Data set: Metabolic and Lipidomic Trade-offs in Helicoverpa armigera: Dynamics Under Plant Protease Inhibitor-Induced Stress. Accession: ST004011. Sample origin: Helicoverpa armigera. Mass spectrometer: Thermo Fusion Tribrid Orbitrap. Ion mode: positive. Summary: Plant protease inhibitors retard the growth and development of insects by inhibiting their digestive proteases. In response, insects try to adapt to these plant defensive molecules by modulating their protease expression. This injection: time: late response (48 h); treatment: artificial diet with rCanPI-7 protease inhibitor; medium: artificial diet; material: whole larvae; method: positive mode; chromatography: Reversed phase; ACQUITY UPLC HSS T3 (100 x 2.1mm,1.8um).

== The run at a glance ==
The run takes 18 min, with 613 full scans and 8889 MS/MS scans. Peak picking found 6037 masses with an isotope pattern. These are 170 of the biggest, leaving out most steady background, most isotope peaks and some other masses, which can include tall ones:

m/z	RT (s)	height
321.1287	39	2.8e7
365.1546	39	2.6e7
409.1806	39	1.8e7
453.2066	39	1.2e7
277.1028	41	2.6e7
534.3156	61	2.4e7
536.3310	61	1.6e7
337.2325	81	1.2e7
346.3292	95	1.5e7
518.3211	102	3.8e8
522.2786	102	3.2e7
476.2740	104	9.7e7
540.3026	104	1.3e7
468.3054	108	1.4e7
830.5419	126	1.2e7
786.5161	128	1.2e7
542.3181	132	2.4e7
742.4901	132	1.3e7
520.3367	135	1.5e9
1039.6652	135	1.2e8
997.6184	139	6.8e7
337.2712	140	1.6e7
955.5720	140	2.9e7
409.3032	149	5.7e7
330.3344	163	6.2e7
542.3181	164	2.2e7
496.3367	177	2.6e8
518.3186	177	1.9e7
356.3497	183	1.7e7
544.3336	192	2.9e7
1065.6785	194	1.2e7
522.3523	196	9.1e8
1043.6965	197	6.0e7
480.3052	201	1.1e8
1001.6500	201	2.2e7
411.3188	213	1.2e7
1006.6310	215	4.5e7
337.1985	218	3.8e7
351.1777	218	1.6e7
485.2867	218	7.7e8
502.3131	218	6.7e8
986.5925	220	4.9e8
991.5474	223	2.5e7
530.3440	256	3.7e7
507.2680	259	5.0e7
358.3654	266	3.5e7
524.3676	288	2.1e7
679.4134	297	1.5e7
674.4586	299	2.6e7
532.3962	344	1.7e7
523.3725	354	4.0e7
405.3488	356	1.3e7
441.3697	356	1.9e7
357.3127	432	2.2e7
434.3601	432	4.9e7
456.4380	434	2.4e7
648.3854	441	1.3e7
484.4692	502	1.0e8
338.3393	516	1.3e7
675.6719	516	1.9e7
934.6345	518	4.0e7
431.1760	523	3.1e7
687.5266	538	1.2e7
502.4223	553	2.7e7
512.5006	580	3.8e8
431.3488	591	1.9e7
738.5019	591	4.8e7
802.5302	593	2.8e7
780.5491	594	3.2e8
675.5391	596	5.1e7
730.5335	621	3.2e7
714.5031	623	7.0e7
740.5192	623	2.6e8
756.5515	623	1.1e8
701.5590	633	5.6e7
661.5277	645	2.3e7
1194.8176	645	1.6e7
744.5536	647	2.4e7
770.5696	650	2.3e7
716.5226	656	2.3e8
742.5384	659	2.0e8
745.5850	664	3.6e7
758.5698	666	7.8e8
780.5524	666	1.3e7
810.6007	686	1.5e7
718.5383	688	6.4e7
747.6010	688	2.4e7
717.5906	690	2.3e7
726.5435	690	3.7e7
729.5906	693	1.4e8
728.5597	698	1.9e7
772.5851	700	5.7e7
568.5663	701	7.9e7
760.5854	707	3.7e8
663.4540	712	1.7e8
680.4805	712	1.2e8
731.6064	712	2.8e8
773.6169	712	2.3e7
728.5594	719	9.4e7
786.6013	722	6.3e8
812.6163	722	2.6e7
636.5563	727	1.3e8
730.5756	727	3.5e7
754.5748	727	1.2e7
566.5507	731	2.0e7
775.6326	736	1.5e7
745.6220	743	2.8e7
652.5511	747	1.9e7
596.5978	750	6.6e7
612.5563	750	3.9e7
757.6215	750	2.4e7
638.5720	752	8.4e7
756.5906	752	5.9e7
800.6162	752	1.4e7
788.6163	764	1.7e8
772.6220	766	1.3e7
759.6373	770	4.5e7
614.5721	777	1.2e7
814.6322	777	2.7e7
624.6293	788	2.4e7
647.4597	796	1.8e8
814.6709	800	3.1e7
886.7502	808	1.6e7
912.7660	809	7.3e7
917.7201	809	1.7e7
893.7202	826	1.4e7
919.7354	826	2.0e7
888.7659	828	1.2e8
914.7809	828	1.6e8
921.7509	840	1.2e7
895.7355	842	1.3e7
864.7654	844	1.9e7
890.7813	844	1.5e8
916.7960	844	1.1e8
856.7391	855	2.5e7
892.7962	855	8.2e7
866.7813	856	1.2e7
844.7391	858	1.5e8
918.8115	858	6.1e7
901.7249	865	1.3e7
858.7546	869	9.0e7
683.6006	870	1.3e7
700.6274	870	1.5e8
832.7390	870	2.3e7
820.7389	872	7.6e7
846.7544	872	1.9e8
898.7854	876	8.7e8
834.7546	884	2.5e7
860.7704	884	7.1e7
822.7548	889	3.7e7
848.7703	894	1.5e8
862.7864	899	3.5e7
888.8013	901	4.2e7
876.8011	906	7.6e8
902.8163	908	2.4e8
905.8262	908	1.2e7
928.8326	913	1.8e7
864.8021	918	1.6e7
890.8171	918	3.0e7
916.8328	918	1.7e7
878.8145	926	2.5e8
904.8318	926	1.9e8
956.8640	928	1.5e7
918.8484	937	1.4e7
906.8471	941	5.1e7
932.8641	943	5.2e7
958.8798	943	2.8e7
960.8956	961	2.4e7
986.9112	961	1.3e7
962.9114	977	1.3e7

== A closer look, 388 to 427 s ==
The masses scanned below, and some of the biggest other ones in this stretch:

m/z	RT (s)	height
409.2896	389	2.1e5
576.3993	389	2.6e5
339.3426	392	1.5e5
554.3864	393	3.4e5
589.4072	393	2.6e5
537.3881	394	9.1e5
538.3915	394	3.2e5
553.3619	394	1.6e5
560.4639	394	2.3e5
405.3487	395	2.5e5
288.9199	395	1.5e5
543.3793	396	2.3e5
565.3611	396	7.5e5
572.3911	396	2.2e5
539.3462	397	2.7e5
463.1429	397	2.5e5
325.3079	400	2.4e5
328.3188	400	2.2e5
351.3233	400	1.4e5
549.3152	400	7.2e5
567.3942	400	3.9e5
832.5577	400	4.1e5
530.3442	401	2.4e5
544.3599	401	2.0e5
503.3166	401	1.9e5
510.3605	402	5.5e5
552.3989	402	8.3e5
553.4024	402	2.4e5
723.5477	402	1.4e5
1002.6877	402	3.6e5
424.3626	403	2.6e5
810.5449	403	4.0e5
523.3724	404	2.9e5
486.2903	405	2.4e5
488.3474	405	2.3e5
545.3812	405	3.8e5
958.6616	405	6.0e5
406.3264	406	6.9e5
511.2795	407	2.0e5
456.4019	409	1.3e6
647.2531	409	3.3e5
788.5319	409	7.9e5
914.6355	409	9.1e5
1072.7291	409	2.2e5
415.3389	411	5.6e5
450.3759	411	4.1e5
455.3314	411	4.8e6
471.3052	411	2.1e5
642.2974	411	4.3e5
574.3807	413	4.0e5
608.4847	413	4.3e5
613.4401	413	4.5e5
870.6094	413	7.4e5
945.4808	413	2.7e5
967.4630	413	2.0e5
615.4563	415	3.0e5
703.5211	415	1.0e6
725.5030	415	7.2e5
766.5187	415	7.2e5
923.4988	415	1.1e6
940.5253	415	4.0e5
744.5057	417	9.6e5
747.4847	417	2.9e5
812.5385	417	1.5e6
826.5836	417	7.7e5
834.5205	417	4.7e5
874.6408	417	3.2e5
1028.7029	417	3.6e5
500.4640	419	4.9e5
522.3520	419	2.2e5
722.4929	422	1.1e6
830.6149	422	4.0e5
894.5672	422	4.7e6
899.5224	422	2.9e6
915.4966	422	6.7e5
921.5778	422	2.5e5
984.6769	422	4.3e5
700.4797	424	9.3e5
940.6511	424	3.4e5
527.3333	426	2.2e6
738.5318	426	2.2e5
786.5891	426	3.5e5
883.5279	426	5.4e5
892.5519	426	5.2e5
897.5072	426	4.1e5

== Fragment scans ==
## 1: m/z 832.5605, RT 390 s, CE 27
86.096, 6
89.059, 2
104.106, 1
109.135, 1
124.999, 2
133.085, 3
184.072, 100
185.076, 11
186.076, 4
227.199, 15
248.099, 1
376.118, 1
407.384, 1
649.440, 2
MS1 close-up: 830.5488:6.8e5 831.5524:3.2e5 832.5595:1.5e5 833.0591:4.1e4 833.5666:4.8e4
Tentative composition C44H81NO11P+. What was isolated is the M+2 isotope of that ion.

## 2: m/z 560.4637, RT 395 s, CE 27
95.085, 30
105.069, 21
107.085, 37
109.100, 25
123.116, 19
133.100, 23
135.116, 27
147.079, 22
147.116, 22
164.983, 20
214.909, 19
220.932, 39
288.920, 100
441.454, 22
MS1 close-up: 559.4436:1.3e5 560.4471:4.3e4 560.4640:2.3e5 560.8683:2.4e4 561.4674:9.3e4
Low-mass fragments fit 147.116 C11H15+, 135.116 C10H15+, 133.100 C10H13+, 123.116 C9H15+, 109.100 C8H13+, 107.085 C8H11+, 105.069 C8H9+, 95.085 C7H11+.

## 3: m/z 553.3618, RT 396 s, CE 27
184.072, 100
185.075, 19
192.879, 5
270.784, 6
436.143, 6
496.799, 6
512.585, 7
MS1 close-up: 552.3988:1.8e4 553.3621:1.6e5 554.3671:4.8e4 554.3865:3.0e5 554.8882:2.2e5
Candidate ion formulas, none certain: C26H54N2O8P+ 0.12.

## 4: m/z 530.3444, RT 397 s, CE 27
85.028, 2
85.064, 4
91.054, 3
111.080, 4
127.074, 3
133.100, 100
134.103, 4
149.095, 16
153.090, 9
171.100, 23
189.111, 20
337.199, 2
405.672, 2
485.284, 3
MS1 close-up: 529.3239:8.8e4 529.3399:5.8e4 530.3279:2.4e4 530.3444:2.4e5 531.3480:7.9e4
Ion C31H48NO6+, likely [M+NH4]+ of C31H44O6; structure open. Likely class: Benzene and substituted derivatives.
Assigned peaks: 85.064 C5H9O+; 111.080 C7H11O+; 133.100 C10H13+; 149.095 C10H13O+; 153.090 C9H13O2+; 171.100 C9H15O3+; 189.111 C9H17O4+

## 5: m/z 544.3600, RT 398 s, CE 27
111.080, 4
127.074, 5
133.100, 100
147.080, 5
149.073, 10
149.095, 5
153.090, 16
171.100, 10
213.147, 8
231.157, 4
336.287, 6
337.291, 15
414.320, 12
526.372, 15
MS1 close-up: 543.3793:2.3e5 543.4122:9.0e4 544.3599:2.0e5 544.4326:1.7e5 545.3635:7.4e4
Tentative composition C32H50NO6+. This ion alone may not settle the call. The spectrum may be mixed.
Assigned peaks: 127.074 C7H11O2+; 133.100 C10H13+; 147.080 C10H11O+; 149.095 C10H13O+; 153.090 C9H13O2+; 171.100 C9H15O3+; 213.147 C12H21O3+; 336.287 C21H38NO2+; 414.320 C23H44NO5+

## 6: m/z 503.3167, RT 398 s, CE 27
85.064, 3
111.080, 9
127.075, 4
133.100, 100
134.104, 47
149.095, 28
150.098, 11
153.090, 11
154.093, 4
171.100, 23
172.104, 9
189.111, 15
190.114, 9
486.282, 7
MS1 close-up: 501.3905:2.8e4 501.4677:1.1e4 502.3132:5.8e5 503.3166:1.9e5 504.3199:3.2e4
[M+NH4]+ of C29H40O6, probably CCCc1ccc(C2OC(C(O)CO)C3OC(c4ccc(CCC)cc4)OC(CCC)C3O2)cc1. Likely class: Benzene and substituted derivatives. What was isolated is the M+1 isotope of that ion.

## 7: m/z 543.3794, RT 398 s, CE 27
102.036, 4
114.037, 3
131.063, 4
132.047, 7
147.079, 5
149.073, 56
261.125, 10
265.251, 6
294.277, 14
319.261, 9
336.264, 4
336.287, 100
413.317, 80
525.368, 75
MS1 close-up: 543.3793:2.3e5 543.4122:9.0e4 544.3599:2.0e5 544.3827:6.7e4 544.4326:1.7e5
Ion C29H55N2O5S+, likely [M+H]+ of C29H54N2O5S; structure open. Likely class: Fatty Acyls.
Candidates for C29H54N2O5S [M+H]+, with the chance of each: CCCCCCCCC=CCCCCCCCC(=O)SCCNC(=O)CCNC(=O)C(O)C(C)(C)CO (in silico): 17%; other: 83%
Assigned peaks: 132.047 C5H10NOS+; 147.079 C10H11O+; 149.073 C5H13N2OS+; 265.251 C18H33O+; 294.277 C19H36NO+; 319.261 C21H35O2+; 336.287 C21H38NO2+; 413.317 C23H45N2O2S+; 525.368 C29H53N2O4S+ (H2O lost)

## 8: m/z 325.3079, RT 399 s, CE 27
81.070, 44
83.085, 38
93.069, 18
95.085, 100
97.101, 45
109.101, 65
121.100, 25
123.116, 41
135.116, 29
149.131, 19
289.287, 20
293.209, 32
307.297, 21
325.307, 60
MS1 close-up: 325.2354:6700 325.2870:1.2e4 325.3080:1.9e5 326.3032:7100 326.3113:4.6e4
Ion formula C21H41O2+; adduct and structure open.
Assigned peaks: 81.070 C6H9+; 83.085 C6H11+; 93.069 C7H9+; 95.085 C7H11+; 97.101 C7H13+; 109.101 C8H13+; 121.100 C9H13+; 123.116 C9H15+; 135.116 C10H15+; 149.131 C11H17+; 289.287 C21H37+ (2 H2O lost); 307.297 C21H39O+ (H2O lost); 325.307 precursor

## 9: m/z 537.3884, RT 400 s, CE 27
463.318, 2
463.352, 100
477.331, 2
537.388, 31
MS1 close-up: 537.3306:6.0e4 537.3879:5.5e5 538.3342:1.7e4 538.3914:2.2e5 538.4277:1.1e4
Tentative composition C33H54NaO4+.
Assigned peaks: 463.352 C30H48NaO2+ (C3H6O2 lost); 537.388 precursor

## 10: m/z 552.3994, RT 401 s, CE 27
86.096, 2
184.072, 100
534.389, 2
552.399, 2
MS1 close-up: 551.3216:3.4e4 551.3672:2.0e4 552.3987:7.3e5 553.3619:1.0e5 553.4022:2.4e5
Probably LPC 20:0 or its isomer PC O-20:0, C28H58NO7P, as [M+H]+.
Assigned peaks: 184.072 C5H15NO4P+; 552.399 precursor

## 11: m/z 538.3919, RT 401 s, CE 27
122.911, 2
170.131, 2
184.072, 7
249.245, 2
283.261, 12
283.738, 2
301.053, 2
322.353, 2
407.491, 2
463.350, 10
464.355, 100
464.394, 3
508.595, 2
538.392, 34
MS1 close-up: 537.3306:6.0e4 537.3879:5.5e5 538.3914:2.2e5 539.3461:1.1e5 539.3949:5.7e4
Candidate ion formulas, none certain: C27H56NO9+ 0.09.

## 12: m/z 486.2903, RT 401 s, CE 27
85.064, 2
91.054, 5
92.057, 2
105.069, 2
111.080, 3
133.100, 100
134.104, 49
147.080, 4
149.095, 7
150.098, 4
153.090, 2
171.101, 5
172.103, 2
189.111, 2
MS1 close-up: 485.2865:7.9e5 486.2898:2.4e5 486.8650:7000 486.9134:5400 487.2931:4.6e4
[M+H]+ of C29H40O6; best candidate, uncertain: CCCc1ccc(C2OC(C(O)CO)C3OC(c4ccc(CCC)cc4)OC(CCC)C3O2)cc1. What was isolated is the M+1 isotope of that ion.

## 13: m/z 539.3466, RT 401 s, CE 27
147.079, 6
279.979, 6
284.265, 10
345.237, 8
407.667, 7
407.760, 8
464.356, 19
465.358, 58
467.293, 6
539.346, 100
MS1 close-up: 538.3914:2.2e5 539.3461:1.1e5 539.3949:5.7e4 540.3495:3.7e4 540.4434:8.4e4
Tentative composition C32H52KO4+. This ion alone may not settle the call.

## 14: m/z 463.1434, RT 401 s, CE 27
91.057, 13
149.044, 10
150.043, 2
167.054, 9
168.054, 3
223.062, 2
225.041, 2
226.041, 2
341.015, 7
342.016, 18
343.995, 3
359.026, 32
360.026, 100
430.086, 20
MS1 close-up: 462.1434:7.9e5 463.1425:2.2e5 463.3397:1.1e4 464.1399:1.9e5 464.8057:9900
Reads as siloxane background ion. This scan alone may not settle the call.

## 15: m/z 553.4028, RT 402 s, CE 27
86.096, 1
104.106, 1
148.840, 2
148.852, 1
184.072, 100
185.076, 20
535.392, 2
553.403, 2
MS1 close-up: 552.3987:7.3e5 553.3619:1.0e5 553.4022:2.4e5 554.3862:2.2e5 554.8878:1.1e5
Probably LPC 20:0 or its isomer PC O-20:0, C28H58NO7P, as [M+H]+. What was isolated is the M+1 isotope of that ion.

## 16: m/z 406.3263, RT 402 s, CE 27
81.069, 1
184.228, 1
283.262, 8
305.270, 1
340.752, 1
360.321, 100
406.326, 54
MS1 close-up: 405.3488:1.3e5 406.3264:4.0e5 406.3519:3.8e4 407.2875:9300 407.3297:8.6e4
Tentative composition C23H45NNaO3+. This scan alone may not settle the call.
Candidates for C23H45NO3 [M+Na]+, with the chance of each: Serinolamide A, CCCCCCCCCCCCCC=CCCC(=O)N(C)C(CO)COC: 14%; other: 86%
Assigned peaks: 283.262 C18H35O2+; 360.321 C22H43NNaO+ (CH2O2 lost); 406.326 precursor

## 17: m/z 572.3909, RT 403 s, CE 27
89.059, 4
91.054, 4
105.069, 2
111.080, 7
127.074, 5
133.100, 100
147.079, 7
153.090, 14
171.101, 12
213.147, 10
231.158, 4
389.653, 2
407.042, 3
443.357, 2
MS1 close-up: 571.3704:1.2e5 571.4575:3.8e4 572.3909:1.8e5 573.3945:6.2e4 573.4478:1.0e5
Ion C34H54NO6+, likely [M+NH4]+ of C34H50O6; structure open.
Assigned peaks: 111.080 C7H11O+; 127.074 C7H11O2+; 133.100 C10H13+; 147.079 C10H11O+; 153.090 C9H13O2+; 171.101 C9H15O3+; 213.147 C12H21O3+

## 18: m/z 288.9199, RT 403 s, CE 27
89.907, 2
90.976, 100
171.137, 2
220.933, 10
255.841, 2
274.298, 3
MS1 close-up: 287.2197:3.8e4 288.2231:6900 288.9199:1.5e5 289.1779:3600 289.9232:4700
Reads as inorganic or metal-containing ion.

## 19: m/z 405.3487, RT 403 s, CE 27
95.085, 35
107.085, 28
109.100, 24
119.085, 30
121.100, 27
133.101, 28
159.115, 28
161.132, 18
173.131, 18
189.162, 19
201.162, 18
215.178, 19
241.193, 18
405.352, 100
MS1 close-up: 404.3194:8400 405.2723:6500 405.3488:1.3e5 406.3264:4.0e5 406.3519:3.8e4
Tentative composition C30H45+.
Assigned peaks: 95.085 C7H11+; 107.085 C8H11+; 109.100 C8H13+; 119.085 C9H11+; 121.100 C9H13+; 133.101 C10H13+; 159.115 C12H15+; 161.132 C12H17+; 173.131 C13H17+; 189.162 C14H21+; 201.162 C15H21+; 215.178 C16H23+; 241.193 C18H25+; 405.352 precursor

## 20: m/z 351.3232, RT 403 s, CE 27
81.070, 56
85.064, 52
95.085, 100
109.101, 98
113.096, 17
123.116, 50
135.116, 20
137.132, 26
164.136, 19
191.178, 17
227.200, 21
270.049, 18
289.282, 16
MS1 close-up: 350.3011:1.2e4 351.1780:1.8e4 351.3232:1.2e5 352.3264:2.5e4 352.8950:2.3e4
Tentative composition C23H43O2+.
Assigned peaks: 81.070 C6H9+; 85.064 C5H9O+; 95.085 C7H11+; 109.101 C8H13+; 113.096 C7H13O+; 123.116 C9H15+; 135.116 C10H15+; 137.132 C10H17+; 191.178 C14H23+; 227.200 C14H27O2+

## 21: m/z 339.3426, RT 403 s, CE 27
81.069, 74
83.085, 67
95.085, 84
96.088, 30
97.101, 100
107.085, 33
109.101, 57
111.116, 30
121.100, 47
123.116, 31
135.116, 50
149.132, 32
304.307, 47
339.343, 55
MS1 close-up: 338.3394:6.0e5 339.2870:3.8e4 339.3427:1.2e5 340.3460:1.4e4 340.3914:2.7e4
A weak lead: FA 22:1 amide, C22H43NO, [M+H]+. What was isolated is the M+1 isotope of that ion.

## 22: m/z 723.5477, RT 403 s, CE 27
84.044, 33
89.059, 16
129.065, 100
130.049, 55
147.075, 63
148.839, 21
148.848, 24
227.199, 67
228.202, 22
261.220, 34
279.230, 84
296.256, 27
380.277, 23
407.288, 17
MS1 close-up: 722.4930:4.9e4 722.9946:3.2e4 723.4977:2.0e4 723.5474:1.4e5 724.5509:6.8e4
Low-mass fragments fit 147.075 C5H11N2O3+, 130.049 C5H8NO3+, 129.065 C5H9N2O2+, 89.059 C4H9O2+, 84.044 C4H6NO+.

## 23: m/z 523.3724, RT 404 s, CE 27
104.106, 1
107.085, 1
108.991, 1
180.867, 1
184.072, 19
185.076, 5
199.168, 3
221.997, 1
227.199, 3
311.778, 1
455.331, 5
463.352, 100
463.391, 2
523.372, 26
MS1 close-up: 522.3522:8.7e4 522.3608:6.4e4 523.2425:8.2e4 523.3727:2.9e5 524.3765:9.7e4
Ion C32H52NaO4+, likely [M+Na]+ of C32H52O4; structure open.
Assigned peaks: 463.352 C30H48NaO2+ (C2H4O2 lost); 523.372 precursor

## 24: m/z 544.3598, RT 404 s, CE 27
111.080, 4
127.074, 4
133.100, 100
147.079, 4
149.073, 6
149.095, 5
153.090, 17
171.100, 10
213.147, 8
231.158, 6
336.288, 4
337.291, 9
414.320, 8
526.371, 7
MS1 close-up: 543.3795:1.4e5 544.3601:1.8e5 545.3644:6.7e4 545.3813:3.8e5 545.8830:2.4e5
Tentative composition C32H50NO6+.
Assigned peaks: 111.080 C7H11O+; 127.074 C7H11O2+; 133.100 C10H13+; 147.079 C10H11O+; 149.095 C10H13O+; 153.090 C9H13O2+; 171.100 C9H15O3+; 213.147 C12H21O3+; 231.158 C12H23O4+; 414.320 C23H44NO5+

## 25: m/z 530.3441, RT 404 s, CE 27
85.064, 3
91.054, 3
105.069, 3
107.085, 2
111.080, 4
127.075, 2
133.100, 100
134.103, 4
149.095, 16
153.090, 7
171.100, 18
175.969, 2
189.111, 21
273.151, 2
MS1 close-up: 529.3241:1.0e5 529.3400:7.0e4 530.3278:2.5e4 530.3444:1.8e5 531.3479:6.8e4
Ion C31H48NO6+, likely [M+NH4]+ of C31H44O6; structure open. Likely class: Benzene and substituted derivatives.
Assigned peaks: 133.100 C10H13+; 149.095 C10H13O+; 153.090 C9H13O2+; 171.100 C9H15O3+; 189.111 C9H17O4+

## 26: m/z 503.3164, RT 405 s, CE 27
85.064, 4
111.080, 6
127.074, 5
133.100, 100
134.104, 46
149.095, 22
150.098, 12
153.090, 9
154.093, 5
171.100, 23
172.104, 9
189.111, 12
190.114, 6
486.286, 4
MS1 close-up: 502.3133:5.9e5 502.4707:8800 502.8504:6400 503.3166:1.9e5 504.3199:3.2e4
[M+NH4]+ of C29H40O6, probably CCCc1ccc(C2OC(C(O)CO)C3OC(c4ccc(CCC)cc4)OC(CCC)C3O2)cc1. Likely class: Benzene and substituted derivatives. What was isolated is the M+1 isotope of that ion.

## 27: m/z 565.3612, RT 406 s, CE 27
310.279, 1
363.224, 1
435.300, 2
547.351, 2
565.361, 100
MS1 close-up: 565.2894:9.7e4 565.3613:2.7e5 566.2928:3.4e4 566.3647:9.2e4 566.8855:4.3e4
Elutes with scan 7, and together they fit one molecule, C29H54N2O5S, as [M+H]+ there and [M+Na]+ here. So this ion is probably C29H54N2NaO5S+.
Assigned peaks: 363.224 C18H32N2NaO4+; 547.351 C29H52N2NaO4S+ (H2O lost); 565.361 precursor

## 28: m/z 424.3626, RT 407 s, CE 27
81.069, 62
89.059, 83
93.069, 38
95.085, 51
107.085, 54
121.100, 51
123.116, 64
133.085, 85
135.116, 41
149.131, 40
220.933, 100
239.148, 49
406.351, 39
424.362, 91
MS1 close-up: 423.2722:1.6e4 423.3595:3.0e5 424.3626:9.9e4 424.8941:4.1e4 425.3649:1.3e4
Tentative composition C22H50NO6+. The call may need more than this one scan.
Assigned peaks: 81.069 C6H9+; 93.069 C7H9+; 95.085 C7H11+; 107.085 C8H11+; 121.100 C9H13+; 123.116 C9H15+; 135.116 C10H15+; 149.131 C11H17+; 239.148 C10H23O6+; 406.351 C22H48NO5+ (H2O lost); 424.362 precursor

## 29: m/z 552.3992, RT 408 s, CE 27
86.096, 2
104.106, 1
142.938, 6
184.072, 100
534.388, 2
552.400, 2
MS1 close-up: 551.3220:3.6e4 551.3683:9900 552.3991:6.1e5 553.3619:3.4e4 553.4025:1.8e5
Probably LPC 20:0 or its isomer PC O-20:0, C28H58NO7P, as [M+H]+.
Assigned peaks: 184.072 C5H15NO4P+; 552.400 precursor

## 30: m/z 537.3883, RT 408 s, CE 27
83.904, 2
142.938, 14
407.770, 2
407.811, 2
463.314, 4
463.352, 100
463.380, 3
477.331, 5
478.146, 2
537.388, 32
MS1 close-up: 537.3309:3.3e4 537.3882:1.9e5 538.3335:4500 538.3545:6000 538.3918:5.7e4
Tentative composition C33H54NaO4+.
Assigned peaks: 477.331 C30H46NaO3+ (C3H8O lost); 537.388 precursor

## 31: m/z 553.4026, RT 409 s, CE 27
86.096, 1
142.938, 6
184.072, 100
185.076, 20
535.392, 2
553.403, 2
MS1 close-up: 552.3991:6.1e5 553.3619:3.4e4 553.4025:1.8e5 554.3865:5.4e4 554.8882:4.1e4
Probably LPC 20:0 or its isomer PC O-20:0, C28H58NO7P, as [M+H]+. What was isolated is the M+1 isotope of that ion.

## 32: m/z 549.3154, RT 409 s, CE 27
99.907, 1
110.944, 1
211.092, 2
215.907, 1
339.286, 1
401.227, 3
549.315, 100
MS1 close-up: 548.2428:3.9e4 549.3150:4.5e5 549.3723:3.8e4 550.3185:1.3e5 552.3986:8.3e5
Tentative composition C32H46NaO6+. This ion alone may not settle the call.
Assigned peaks: 211.092 C9H16NaO4+; 401.227 C22H34NaO5+; 549.315 precursor

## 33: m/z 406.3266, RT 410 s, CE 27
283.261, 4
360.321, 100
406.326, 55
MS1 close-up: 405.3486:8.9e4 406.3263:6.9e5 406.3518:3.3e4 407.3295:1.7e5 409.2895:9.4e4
Tentative composition C23H45NNaO3+. This scan alone may not settle the call.
Candidates for C23H45NO3 [M+Na]+, with the chance of each: Serinolamide A, CCCCCCCCCCCCCC=CCCC(=O)N(C)C(CO)COC: 17%; other: 83%
Assigned peaks: 360.321 C22H43NNaO+ (CH2O2 lost); 406.326 precursor

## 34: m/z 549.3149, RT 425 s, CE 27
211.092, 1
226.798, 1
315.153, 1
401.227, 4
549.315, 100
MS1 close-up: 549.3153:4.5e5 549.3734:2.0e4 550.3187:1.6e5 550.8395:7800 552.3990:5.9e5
Tentative composition C32H46NaO6+. This ion alone may not settle the call.
Assigned peaks: 211.092 C9H16NaO4+; 315.153 C17H24NaO4+; 401.227 C22H34NaO5+; 549.315 precursor

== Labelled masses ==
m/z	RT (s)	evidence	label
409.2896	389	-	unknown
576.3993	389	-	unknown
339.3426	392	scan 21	perhaps an isotope peak of C22H44NO+
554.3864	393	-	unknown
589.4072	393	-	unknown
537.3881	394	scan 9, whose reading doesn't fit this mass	unknown
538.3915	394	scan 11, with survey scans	probably an isotope peak of 537.3881
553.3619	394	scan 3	unknown
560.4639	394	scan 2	unknown
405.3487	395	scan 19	tentatively C30H45+
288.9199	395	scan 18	probably an inorganic or metal-containing ion
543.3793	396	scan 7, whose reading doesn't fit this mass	unknown
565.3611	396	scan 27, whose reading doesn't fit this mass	unknown
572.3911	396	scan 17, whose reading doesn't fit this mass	unknown
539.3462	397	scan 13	tentatively C32H52KO4+
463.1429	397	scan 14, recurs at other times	probably a siloxane background ion (perhaps background, or a peak's tail)
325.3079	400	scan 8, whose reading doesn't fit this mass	unknown
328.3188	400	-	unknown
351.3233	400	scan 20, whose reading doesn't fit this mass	unknown
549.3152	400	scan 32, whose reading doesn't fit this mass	unknown
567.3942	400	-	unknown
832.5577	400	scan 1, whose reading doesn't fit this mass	unknown
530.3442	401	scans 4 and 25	probably C31H44O6 [M+NH4]+
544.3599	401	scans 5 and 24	tentatively C32H50NO6+ (the spectrum may be mixed)
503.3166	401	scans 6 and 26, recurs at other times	perhaps an isotope peak of C29H44NO6+ (perhaps background, or a peak's tail)
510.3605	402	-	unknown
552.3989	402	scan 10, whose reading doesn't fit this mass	unknown
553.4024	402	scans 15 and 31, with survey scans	probably an isotope peak of 552.3989
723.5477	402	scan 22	unknown
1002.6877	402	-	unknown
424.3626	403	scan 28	tentatively C22H50NO6+
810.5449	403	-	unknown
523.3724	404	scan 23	probably C32H52O4 [M+Na]+
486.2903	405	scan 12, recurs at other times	perhaps an isotope peak of C29H41O6+ (perhaps background, or a peak's tail)
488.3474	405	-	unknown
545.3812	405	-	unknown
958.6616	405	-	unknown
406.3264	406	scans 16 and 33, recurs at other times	tentatively C23H45NNaO3+ (perhaps background, or a peak's tail)
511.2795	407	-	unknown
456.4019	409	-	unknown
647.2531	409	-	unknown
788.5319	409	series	likely an ethoxylated polymer, one of a series 44.026 Da apart in neutral mass
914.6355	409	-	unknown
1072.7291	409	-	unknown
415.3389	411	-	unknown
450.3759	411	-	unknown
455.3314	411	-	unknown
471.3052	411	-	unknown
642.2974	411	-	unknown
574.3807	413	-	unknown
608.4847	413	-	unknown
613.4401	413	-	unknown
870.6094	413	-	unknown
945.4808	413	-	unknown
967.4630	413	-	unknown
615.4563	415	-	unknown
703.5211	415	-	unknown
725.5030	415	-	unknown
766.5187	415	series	likely an ethoxylated polymer, one of a series 44.026 Da apart in neutral mass
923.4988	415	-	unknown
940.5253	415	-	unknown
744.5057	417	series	likely an ethoxylated polymer, one of a series 44.026 Da apart in neutral mass
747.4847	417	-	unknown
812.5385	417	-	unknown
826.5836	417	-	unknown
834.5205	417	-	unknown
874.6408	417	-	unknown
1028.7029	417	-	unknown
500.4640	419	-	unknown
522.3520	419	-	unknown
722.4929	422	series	likely an ethoxylated polymer, one of a series 44.026 Da apart in neutral mass
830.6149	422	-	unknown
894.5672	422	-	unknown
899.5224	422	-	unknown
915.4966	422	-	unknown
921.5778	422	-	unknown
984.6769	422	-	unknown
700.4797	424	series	likely an ethoxylated polymer, one of a series 44.026 Da apart in neutral mass
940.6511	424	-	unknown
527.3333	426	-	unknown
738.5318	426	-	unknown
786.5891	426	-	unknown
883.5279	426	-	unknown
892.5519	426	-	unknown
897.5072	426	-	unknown